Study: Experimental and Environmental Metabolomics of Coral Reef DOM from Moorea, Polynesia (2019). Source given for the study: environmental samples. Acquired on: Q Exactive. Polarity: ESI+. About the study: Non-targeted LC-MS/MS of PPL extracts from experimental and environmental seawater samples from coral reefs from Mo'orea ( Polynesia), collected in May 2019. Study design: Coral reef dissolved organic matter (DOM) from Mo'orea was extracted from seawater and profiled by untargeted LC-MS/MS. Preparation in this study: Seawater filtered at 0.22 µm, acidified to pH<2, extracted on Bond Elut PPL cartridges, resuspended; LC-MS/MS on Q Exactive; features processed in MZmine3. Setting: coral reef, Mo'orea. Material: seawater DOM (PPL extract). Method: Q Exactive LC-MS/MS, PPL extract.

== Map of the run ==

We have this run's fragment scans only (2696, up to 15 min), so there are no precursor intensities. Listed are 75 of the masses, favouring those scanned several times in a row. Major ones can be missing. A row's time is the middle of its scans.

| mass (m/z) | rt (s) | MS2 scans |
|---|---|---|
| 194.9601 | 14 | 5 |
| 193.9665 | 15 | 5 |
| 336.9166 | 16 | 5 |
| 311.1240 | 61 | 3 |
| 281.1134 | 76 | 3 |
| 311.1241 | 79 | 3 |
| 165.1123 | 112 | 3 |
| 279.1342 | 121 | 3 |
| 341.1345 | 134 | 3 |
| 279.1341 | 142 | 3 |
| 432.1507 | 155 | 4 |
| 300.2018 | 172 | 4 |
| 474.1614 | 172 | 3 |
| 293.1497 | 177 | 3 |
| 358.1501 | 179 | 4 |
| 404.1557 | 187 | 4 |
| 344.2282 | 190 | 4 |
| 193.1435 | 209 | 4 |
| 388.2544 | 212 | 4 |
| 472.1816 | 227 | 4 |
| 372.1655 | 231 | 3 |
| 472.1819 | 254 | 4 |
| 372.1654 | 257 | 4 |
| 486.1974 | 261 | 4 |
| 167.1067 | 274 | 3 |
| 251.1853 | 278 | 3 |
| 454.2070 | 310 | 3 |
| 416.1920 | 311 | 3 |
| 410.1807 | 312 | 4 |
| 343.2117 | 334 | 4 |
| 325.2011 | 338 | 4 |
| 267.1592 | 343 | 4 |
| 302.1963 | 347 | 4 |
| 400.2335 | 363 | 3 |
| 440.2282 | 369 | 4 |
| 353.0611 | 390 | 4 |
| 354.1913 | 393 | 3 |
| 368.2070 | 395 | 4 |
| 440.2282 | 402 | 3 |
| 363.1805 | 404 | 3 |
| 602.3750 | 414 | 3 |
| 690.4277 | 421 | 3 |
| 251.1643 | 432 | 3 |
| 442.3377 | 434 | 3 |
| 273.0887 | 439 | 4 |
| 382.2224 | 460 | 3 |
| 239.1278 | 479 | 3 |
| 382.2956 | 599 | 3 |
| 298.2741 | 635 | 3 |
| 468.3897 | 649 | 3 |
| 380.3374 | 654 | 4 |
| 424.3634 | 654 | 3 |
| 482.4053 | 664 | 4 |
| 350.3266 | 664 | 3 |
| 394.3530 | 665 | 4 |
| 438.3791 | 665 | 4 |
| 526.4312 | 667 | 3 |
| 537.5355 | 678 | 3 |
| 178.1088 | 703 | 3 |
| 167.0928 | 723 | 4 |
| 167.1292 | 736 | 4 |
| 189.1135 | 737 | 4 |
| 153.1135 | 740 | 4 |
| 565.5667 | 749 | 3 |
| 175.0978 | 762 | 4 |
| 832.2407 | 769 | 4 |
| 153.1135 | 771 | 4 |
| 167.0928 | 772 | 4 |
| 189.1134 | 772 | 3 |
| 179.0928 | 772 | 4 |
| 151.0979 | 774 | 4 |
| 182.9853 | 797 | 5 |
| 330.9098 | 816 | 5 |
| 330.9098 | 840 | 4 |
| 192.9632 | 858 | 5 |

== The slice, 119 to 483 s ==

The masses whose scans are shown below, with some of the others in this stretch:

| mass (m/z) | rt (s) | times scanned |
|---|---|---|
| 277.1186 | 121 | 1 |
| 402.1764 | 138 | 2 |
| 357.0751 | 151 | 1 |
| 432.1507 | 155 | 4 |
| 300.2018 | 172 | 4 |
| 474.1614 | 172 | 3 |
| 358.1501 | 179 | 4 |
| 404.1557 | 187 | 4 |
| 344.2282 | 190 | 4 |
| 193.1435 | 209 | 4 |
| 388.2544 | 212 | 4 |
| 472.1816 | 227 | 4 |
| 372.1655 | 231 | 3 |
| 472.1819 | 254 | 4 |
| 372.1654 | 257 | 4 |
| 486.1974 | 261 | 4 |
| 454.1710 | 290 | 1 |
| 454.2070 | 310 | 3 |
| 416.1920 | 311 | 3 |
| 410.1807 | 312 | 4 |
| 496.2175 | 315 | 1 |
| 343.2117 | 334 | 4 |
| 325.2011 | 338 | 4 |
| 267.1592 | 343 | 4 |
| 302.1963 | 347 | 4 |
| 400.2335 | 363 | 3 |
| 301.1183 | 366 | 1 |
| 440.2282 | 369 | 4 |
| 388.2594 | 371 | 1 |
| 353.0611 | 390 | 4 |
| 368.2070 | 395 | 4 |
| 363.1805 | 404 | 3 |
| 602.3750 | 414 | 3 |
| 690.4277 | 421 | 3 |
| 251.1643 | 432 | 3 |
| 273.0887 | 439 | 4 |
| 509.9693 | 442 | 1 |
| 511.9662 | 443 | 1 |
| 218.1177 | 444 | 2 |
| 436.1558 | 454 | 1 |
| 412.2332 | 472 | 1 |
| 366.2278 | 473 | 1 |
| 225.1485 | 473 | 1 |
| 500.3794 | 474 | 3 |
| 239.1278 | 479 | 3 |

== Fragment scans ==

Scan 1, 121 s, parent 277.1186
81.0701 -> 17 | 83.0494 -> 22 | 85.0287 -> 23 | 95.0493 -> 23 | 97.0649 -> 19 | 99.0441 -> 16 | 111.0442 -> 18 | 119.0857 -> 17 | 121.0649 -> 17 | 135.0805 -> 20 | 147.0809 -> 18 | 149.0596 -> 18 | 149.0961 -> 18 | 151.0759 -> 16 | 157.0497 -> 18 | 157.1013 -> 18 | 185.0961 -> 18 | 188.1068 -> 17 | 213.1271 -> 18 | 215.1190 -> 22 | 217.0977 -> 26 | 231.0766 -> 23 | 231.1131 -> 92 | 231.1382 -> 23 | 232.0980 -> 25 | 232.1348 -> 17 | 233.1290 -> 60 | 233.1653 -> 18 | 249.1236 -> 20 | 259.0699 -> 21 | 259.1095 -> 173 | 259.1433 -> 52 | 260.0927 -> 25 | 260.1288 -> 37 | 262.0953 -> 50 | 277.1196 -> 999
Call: Likely formula C14H16N2O4 ([M+H]+, ion C14H17N2O4+). (p = 0.74).
Annotated peaks: m/z 81.0701 C6H9+; m/z 83.0494 C5H7O+; m/z 85.0287 C4H5O2+; m/z 95.0493 C6H7O+; m/z 97.0649 C6H9O+; m/z 99.0441 C5H7O2+; m/z 111.0442 C6H7O2+; m/z 119.0857 C9H11+; m/z 121.0649 C8H9O+; m/z 135.0805 C9H11O+; m/z 147.0809 C10H11O+; m/z 149.0596 C9H9O2+; m/z 149.0961 C10H13O+; m/z 151.0759 C9H11O2+; m/z 157.0497 C7H9O4+; m/z 157.1013 C12H13+; m/z 185.0961 C13H13O+ (loss of CH4N2O3); m/z 188.1068 C12H14NO+ (loss of C2H3NO3); m/z 215.1190 C13H15N2O+ (loss of CH2O3); m/z 217.0977 C12H13N2O2+ (loss of C2H4O2); m/z 231.0766 C12H11N2O3+ (loss of C2H6O); m/z 231.1131 C13H15N2O2+ (loss of CH2O2); m/z 232.0980 C13H14NO3+ (loss of CH3NO); m/z 233.1290 C13H17N2O2+ (loss of CO2); m/z 249.1236 C13H17N2O3+ (loss of CO); m/z 260.0927 C14H14NO4+ (loss of NH3); m/z 262.0953 C13H14N2O4+•; m/z 277.1196 precursor

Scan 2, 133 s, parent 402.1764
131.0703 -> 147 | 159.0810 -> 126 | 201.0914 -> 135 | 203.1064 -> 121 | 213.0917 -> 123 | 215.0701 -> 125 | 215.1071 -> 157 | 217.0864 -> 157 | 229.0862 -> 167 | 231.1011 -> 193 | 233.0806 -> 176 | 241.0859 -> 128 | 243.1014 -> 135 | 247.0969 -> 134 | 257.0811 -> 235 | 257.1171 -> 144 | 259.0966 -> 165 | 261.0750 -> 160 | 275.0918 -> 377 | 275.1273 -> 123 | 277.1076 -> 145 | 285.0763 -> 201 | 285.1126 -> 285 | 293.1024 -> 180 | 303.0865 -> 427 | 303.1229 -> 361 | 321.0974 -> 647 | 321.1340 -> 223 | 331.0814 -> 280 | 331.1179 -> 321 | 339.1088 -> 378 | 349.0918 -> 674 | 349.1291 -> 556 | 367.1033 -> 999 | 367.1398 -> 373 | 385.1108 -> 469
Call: Likely formula C18H24O9 ([M+NH4]+, ion C18H28NO9+). (p = 0.97).
Annotated peaks: m/z 131.0703 C6H11O3+; m/z 159.0810 C11H11O+; m/z 201.0914 C13H13O2+; m/z 203.1064 C13H15O2+; m/z 213.0917 C14H13O2+; m/z 215.0701 C13H11O3+; m/z 215.1071 C14H15O2+; m/z 217.0864 C13H13O3+; m/z 241.0859 C15H13O3+; m/z 243.1014 C15H15O3+; m/z 257.0811 C15H13O4+; m/z 257.1171 C16H17O3+; m/z 259.0966 C15H15O4+; m/z 275.0918 C15H15O5+; m/z 275.1273 C16H19O4+; m/z 277.1076 C15H17O5+; m/z 285.0763 C16H13O5+; m/z 285.1126 C17H17O4+; m/z 293.1024 C15H17O6+; m/z 303.0865 C16H15O6+; m/z 303.1229 C17H19O5+; m/z 321.0974 C16H17O7+; m/z 321.1340 C17H21O6+; m/z 331.1179 C18H19O6+; m/z 349.1291 C18H21O7+ (loss of 2 H2O + NH3); m/z 367.1398 C18H23O8+ (loss of H2O + NH3)

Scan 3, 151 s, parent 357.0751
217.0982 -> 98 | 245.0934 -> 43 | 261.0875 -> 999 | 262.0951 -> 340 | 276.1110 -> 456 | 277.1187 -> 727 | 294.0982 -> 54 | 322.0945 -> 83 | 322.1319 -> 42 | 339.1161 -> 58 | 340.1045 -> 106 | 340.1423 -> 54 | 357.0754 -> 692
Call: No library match. Ranked ion formulas (unconfirmed): C14H17N2O7S+, score 0.64. The first would be C14H16N2O7S as [M+H]+. Under C14H17N2O7S+: fragments: 294.0982 C14H16NO6+, 277.1187 C14H17N2O4+, 261.0875 C13H13N2O4+, 217.0982 C12H13N2O2+. Neutral losses: SO3 to 277.1187.

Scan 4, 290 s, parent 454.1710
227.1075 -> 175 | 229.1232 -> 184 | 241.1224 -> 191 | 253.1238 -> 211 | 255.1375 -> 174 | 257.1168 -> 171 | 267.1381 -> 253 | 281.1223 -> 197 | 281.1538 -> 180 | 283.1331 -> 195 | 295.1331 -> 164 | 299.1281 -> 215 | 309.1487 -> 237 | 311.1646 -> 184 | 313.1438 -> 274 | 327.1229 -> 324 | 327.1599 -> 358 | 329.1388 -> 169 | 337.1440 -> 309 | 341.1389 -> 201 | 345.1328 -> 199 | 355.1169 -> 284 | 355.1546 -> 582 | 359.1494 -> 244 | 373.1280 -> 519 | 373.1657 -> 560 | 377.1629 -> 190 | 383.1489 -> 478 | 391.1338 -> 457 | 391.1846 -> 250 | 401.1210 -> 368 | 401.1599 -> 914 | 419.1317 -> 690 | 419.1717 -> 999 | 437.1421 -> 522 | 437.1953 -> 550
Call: Ion formula probably C21H28NO10+.

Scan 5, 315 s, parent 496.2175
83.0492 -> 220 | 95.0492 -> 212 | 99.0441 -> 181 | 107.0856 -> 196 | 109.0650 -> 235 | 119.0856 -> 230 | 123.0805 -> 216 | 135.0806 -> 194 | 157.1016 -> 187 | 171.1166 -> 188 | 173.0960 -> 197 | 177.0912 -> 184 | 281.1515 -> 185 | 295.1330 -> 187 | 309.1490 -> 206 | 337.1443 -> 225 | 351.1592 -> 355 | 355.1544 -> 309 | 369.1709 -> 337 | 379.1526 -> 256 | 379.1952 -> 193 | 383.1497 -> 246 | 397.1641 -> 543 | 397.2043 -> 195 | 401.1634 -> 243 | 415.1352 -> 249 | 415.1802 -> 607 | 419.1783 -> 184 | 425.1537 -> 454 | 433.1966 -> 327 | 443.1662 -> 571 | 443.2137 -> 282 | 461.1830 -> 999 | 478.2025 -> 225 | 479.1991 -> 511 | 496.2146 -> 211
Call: Likely formula C24H30O10 ([M+NH4]+, ion C24H34NO10+).

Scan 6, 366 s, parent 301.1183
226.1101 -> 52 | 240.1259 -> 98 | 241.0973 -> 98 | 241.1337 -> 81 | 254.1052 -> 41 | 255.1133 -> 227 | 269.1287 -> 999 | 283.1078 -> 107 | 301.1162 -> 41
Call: Ion formula C16H17N2O4+; adduct and structure open.

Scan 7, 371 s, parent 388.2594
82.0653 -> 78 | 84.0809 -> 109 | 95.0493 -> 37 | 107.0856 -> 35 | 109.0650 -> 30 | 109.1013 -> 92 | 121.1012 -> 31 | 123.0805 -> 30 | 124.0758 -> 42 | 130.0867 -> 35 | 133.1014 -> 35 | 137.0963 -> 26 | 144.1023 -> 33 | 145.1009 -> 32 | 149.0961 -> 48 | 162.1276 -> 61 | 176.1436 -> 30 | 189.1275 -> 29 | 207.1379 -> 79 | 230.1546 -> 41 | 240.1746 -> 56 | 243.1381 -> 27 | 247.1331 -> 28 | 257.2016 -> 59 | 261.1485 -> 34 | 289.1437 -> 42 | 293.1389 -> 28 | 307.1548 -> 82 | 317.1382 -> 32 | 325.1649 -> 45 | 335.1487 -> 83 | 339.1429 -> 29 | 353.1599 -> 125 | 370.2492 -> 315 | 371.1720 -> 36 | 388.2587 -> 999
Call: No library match. Formula: undetermined. Neutral losses: H2O to 370.2492. Low-mass fragments fit 162.1276 C11H16N+, 149.0961 C10H13O+, 145.1009 C11H13+, 144.1023 C7H14NO2+, 137.0963 C9H13O+, 133.1014 C10H13+, 130.0867 C6H12NO2+, 124.0758 C7H10NO+, 123.0805 C8H11O+, 121.1012 C9H13+, 109.1013 C8H13+, 109.0650 C7H9O+, 107.0856 C8H11+, 95.0493 C6H7O+, 84.0809 C5H10N+, 82.0653 C5H8N+.

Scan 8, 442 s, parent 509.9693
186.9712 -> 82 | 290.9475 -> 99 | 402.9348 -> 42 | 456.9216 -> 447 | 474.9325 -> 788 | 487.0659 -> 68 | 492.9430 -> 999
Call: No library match. Formula: undetermined. Neutral losses: NH3 to 492.9430, H2O + NH3 to 474.9325.

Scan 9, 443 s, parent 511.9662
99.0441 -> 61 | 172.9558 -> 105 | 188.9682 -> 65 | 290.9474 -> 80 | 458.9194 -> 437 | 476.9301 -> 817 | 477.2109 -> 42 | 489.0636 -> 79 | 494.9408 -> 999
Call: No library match. Formula: undetermined. Neutral losses: NH3 to 494.9408, H2O + NH3 to 476.9301. Low-mass fragments fit 99.0441 C5H7O2+.

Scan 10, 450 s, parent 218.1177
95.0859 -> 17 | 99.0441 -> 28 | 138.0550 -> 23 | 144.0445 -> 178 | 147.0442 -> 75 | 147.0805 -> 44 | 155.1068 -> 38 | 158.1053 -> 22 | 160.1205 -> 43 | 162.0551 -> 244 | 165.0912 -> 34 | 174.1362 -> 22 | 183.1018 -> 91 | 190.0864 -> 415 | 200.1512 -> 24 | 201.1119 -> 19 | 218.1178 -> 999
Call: Likely formula C13H15NO2 ([M+H]+, ion C13H16NO2+). (p = 0.85).
Annotated peaks: m/z 95.0859 C7H11+; m/z 99.0441 C5H7O2+; m/z 138.0550 C7H8NO2+ (loss of C6H8); m/z 144.0445 C9H6NO+ (loss of C4H10O); m/z 147.0442 C9H7O2+ (loss of C4H9N); m/z 147.0805 C10H11O+ (loss of C3H5NO); m/z 162.0551 C9H8NO2+ (loss of C4H8); m/z 165.0912 C10H13O2+ (loss of C3H3N); m/z 190.0864 C11H12NO2+ (loss of C2H4); m/z 218.1178 precursor
Possible structures for C13H15NO2 [M+H]+ (probability): 2,4-diethoxyquinoline, CCOc1cc(OCC)c2ccccc2n1 (0.22); not listed (0.78)

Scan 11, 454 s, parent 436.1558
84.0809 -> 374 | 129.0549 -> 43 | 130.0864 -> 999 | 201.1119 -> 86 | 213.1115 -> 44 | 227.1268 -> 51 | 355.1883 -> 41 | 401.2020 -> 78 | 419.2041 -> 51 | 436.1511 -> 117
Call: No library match. Formula: undetermined. Low-mass fragments fit 130.0864 C6H12NO2+, 84.0809 C5H10N+.

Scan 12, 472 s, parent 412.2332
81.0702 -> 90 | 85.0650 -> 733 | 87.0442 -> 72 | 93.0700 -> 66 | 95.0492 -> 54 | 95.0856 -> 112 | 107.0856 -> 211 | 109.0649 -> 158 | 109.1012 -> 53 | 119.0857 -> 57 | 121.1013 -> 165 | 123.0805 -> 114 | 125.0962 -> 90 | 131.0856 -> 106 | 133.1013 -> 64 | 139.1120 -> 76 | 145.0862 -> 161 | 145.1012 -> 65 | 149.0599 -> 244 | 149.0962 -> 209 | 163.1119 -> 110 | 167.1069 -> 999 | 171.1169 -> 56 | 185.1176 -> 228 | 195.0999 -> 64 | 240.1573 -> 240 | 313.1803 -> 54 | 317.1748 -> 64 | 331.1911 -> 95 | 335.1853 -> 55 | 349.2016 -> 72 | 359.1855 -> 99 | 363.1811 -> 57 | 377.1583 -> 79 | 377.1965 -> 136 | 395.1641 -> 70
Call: Likely formula C21H30O7 ([M+NH4]+, ion C21H34NO7+). (p = 0.84).
Annotated peaks: m/z 81.0702 C6H9+; m/z 85.0650 C5H9O+; m/z 87.0442 C4H7O2+; m/z 93.0700 C7H9+; m/z 95.0492 C6H7O+; m/z 95.0856 C7H11+; m/z 107.0856 C8H11+; m/z 109.0649 C7H9O+; m/z 109.1012 C8H13+; m/z 119.0857 C9H11+; m/z 121.1013 C9H13+; m/z 123.0805 C8H11O+; m/z 125.0962 C8H13O+; m/z 131.0856 C10H11+; m/z 133.1013 C10H13+; m/z 139.1120 C9H15O+; m/z 145.0862 C7H13O3+; m/z 145.1012 C11H13+; m/z 149.0599 C9H9O2+; m/z 149.0962 C10H13O+; m/z 163.1119 C11H15O+; m/z 167.1069 C10H15O2+; m/z 171.1169 C13H15+; m/z 185.1176 C10H17O3+; m/z 313.1803 C20H25O3+; m/z 317.1748 C19H25O4+; m/z 331.1911 C20H27O4+; m/z 335.1853 C19H27O5+ (loss of C2H7NO2); m/z 349.2016 C20H29O5+ (loss of CH5NO2); m/z 359.1855 C21H27O5+ (loss of 2 H2O + NH3); m/z 363.1811 C20H27O6+; m/z 377.1965 C21H29O6+ (loss of H2O + NH3)

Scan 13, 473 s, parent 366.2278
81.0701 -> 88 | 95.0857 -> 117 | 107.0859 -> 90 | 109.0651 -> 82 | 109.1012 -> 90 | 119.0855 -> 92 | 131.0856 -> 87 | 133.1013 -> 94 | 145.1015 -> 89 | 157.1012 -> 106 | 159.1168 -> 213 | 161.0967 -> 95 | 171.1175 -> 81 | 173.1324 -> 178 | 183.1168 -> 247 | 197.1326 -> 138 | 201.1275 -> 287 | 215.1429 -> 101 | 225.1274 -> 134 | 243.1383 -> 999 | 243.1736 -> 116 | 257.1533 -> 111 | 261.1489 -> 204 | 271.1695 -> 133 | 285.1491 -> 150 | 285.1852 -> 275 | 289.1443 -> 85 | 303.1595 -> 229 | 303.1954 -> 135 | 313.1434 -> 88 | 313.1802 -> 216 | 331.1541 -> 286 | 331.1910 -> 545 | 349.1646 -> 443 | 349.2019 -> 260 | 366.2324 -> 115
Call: Likely formula C20H28O5 ([M+NH4]+, ion C20H32NO5+). (p = 0.93).
Annotated peaks: m/z 81.0701 C6H9+; m/z 95.0857 C7H11+; m/z 107.0859 C8H11+; m/z 109.0651 C7H9O+; m/z 109.1012 C8H13+; m/z 119.0855 C9H11+; m/z 131.0856 C10H11+; m/z 133.1013 C10H13+; m/z 145.1015 C11H13+; m/z 157.1012 C12H13+; m/z 159.1168 C12H15+; m/z 161.0967 C11H13O+; m/z 171.1175 C13H15+; m/z 173.1324 C13H17+; m/z 183.1168 C14H15+; m/z 197.1326 C15H17+; m/z 201.1275 C14H17O+; m/z 215.1429 C15H19O+; m/z 243.1736 C17H23O+; m/z 257.1533 C17H21O2+; m/z 261.1489 C16H21O3+; m/z 271.1695 C18H23O2+; m/z 285.1491 C18H21O3+; m/z 285.1852 C19H25O2+; m/z 289.1443 C17H21O4+; m/z 303.1595 C18H23O4+; m/z 303.1954 C19H27O3+ (loss of CH5NO2); m/z 313.1802 C20H25O3+ (loss of 2 H2O + NH3); m/z 331.1910 C20H27O4+ (loss of H2O + NH3); m/z 349.2019 C20H29O5+ (loss of NH3)

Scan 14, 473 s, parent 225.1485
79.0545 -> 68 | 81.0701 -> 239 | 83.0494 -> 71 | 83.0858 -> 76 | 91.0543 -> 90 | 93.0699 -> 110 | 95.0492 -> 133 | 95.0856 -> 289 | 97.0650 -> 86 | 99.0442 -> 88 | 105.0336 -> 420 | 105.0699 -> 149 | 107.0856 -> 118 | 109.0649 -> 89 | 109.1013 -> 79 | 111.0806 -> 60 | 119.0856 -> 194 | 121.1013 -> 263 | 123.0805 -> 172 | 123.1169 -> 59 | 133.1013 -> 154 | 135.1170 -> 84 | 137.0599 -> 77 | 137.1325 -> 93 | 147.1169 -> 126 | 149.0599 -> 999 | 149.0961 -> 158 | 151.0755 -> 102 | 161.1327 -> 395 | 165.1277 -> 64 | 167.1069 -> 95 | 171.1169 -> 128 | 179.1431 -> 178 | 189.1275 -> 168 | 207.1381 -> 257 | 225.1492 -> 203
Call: Likely formula C13H20O3 ([M+H]+, ion C13H21O3+). (p = 0.99).
Annotated peaks: m/z 79.0545 C6H7+; m/z 81.0701 C6H9+; m/z 83.0494 C5H7O+; m/z 83.0858 C6H11+; m/z 91.0543 C7H7+; m/z 93.0699 C7H9+; m/z 95.0492 C6H7O+; m/z 95.0856 C7H11+; m/z 97.0650 C6H9O+; m/z 99.0442 C5H7O2+; m/z 105.0336 C7H5O+; m/z 105.0699 C8H9+; m/z 107.0856 C8H11+; m/z 109.0649 C7H9O+; m/z 109.1013 C8H13+; m/z 111.0806 C7H11O+; m/z 119.0856 C9H11+; m/z 121.1013 C9H13+; m/z 123.0805 C8H11O+; m/z 123.1169 C9H15+; m/z 133.1013 C10H13+ (loss of C3H8O3); m/z 135.1170 C10H15+ (loss of C3H6O3); m/z 137.0599 C8H9O2+ (loss of C5H12O); m/z 137.1325 C10H17+ (loss of C3H4O3); m/z 147.1169 C11H15+ (loss of C2H6O3); m/z 149.0961 C10H13O+ (loss of C3H8O2); m/z 151.0755 C9H11O2+ (loss of C4H10O); m/z 161.1327 C12H17+ (loss of CH2O2 + H2O); m/z 165.1277 C11H17O+ (loss of C2H4O2); m/z 167.1069 C10H15O2+ (loss of C3H6O); m/z 171.1169 C13H15+ (loss of 3 H2O); m/z 179.1431 C12H19O+ (loss of CH2O2); m/z 189.1275 C13H17O+ (loss of 2 H2O); m/z 207.1381 C13H19O2+ (loss of H2O); m/z 225.1492 precursor

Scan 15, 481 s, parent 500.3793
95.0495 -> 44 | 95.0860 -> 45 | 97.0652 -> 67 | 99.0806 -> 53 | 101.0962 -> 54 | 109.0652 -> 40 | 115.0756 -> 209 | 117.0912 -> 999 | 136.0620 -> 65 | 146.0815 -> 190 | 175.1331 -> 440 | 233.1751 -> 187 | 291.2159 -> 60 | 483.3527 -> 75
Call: Likely PPG (8), CC(O)COC(C)COC(C)COC(C)COC(C)COC(C)COC(C)COC(C)CO (C24H50O9, [M+NH4]+). (p = 0.73). Likely class: Organooxygen compounds.
Annotated peaks: m/z 95.0495 C6H7O+; m/z 95.0860 C7H11+; m/z 97.0652 C6H9O+; m/z 99.0806 C6H11O+; m/z 101.0962 C6H13O+; m/z 109.0652 C7H9O+; m/z 115.0756 C6H11O2+; m/z 117.0912 C6H13O2+; m/z 175.1331 C9H19O3+; m/z 233.1751 C12H25O4+; m/z 483.3527 C24H51O9+ (loss of NH3)
Possible structures for C24H50O9 [M+NH4]+ (probability): PPG (8), CC(O)COC(C)COC(C)COC(C)COC(C)COC(C)COC(C)COC(C)CO (0.73); OCCCOCCCOCCCOCCCOCCCOCCCOCCCOCCCO (0.05); CC(O)COC(C)COC(C)COC(C)COCC(C)OCC(C)OCC(C)OCC(C)O (0.04); not listed (0.18)

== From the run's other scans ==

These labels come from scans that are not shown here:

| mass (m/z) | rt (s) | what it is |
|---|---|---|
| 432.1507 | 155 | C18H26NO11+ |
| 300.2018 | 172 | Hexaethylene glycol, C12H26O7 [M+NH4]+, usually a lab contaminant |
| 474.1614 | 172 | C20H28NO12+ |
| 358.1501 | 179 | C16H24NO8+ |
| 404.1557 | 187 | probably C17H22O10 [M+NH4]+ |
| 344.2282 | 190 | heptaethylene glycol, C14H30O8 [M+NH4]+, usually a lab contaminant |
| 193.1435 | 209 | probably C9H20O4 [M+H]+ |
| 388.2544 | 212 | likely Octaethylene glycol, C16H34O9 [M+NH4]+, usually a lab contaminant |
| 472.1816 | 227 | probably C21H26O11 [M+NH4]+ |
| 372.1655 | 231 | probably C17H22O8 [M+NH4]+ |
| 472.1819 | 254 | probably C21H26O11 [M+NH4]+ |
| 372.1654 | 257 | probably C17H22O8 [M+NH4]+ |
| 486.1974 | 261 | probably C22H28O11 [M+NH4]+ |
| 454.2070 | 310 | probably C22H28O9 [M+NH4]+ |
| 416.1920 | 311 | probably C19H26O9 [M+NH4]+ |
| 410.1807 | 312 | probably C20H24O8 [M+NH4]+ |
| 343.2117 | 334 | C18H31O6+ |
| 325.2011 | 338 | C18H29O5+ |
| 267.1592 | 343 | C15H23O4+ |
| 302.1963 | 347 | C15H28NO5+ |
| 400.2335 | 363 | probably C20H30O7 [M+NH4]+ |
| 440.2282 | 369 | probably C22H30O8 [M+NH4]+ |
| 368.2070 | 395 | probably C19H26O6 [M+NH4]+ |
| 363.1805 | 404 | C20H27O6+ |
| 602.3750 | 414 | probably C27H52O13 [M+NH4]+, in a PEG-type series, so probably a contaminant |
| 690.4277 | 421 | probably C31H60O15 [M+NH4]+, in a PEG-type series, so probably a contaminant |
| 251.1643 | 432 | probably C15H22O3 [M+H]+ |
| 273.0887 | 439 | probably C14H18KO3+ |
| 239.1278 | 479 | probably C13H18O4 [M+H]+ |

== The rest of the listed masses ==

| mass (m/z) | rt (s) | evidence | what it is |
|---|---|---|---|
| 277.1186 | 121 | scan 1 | probably C14H16N2O4 [M+H]+ |
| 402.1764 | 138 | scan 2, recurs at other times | probably C18H24O9 [M+NH4]+ (perhaps background, or a peak's tail) |
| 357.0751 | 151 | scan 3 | not assigned |
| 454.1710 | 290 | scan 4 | tentatively C21H28NO10+ |
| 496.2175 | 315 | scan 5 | probably C24H30O10 [M+NH4]+ |
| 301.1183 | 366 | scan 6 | probably C16H17N2O4+ |
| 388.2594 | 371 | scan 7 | not assigned |
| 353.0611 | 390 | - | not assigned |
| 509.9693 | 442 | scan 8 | not assigned |
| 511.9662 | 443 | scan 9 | not assigned |
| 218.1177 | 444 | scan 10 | probably C13H15NO2 [M+H]+ |
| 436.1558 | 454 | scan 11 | not assigned |
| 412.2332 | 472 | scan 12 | probably C21H30O7 [M+NH4]+ |
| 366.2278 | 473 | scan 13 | probably C20H28O5 [M+NH4]+ |
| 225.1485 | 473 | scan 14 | probably C13H20O3 [M+H]+ |
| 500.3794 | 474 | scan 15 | likely PPG (8), C24H50O9 [M+NH4]+, usually a lab contaminant |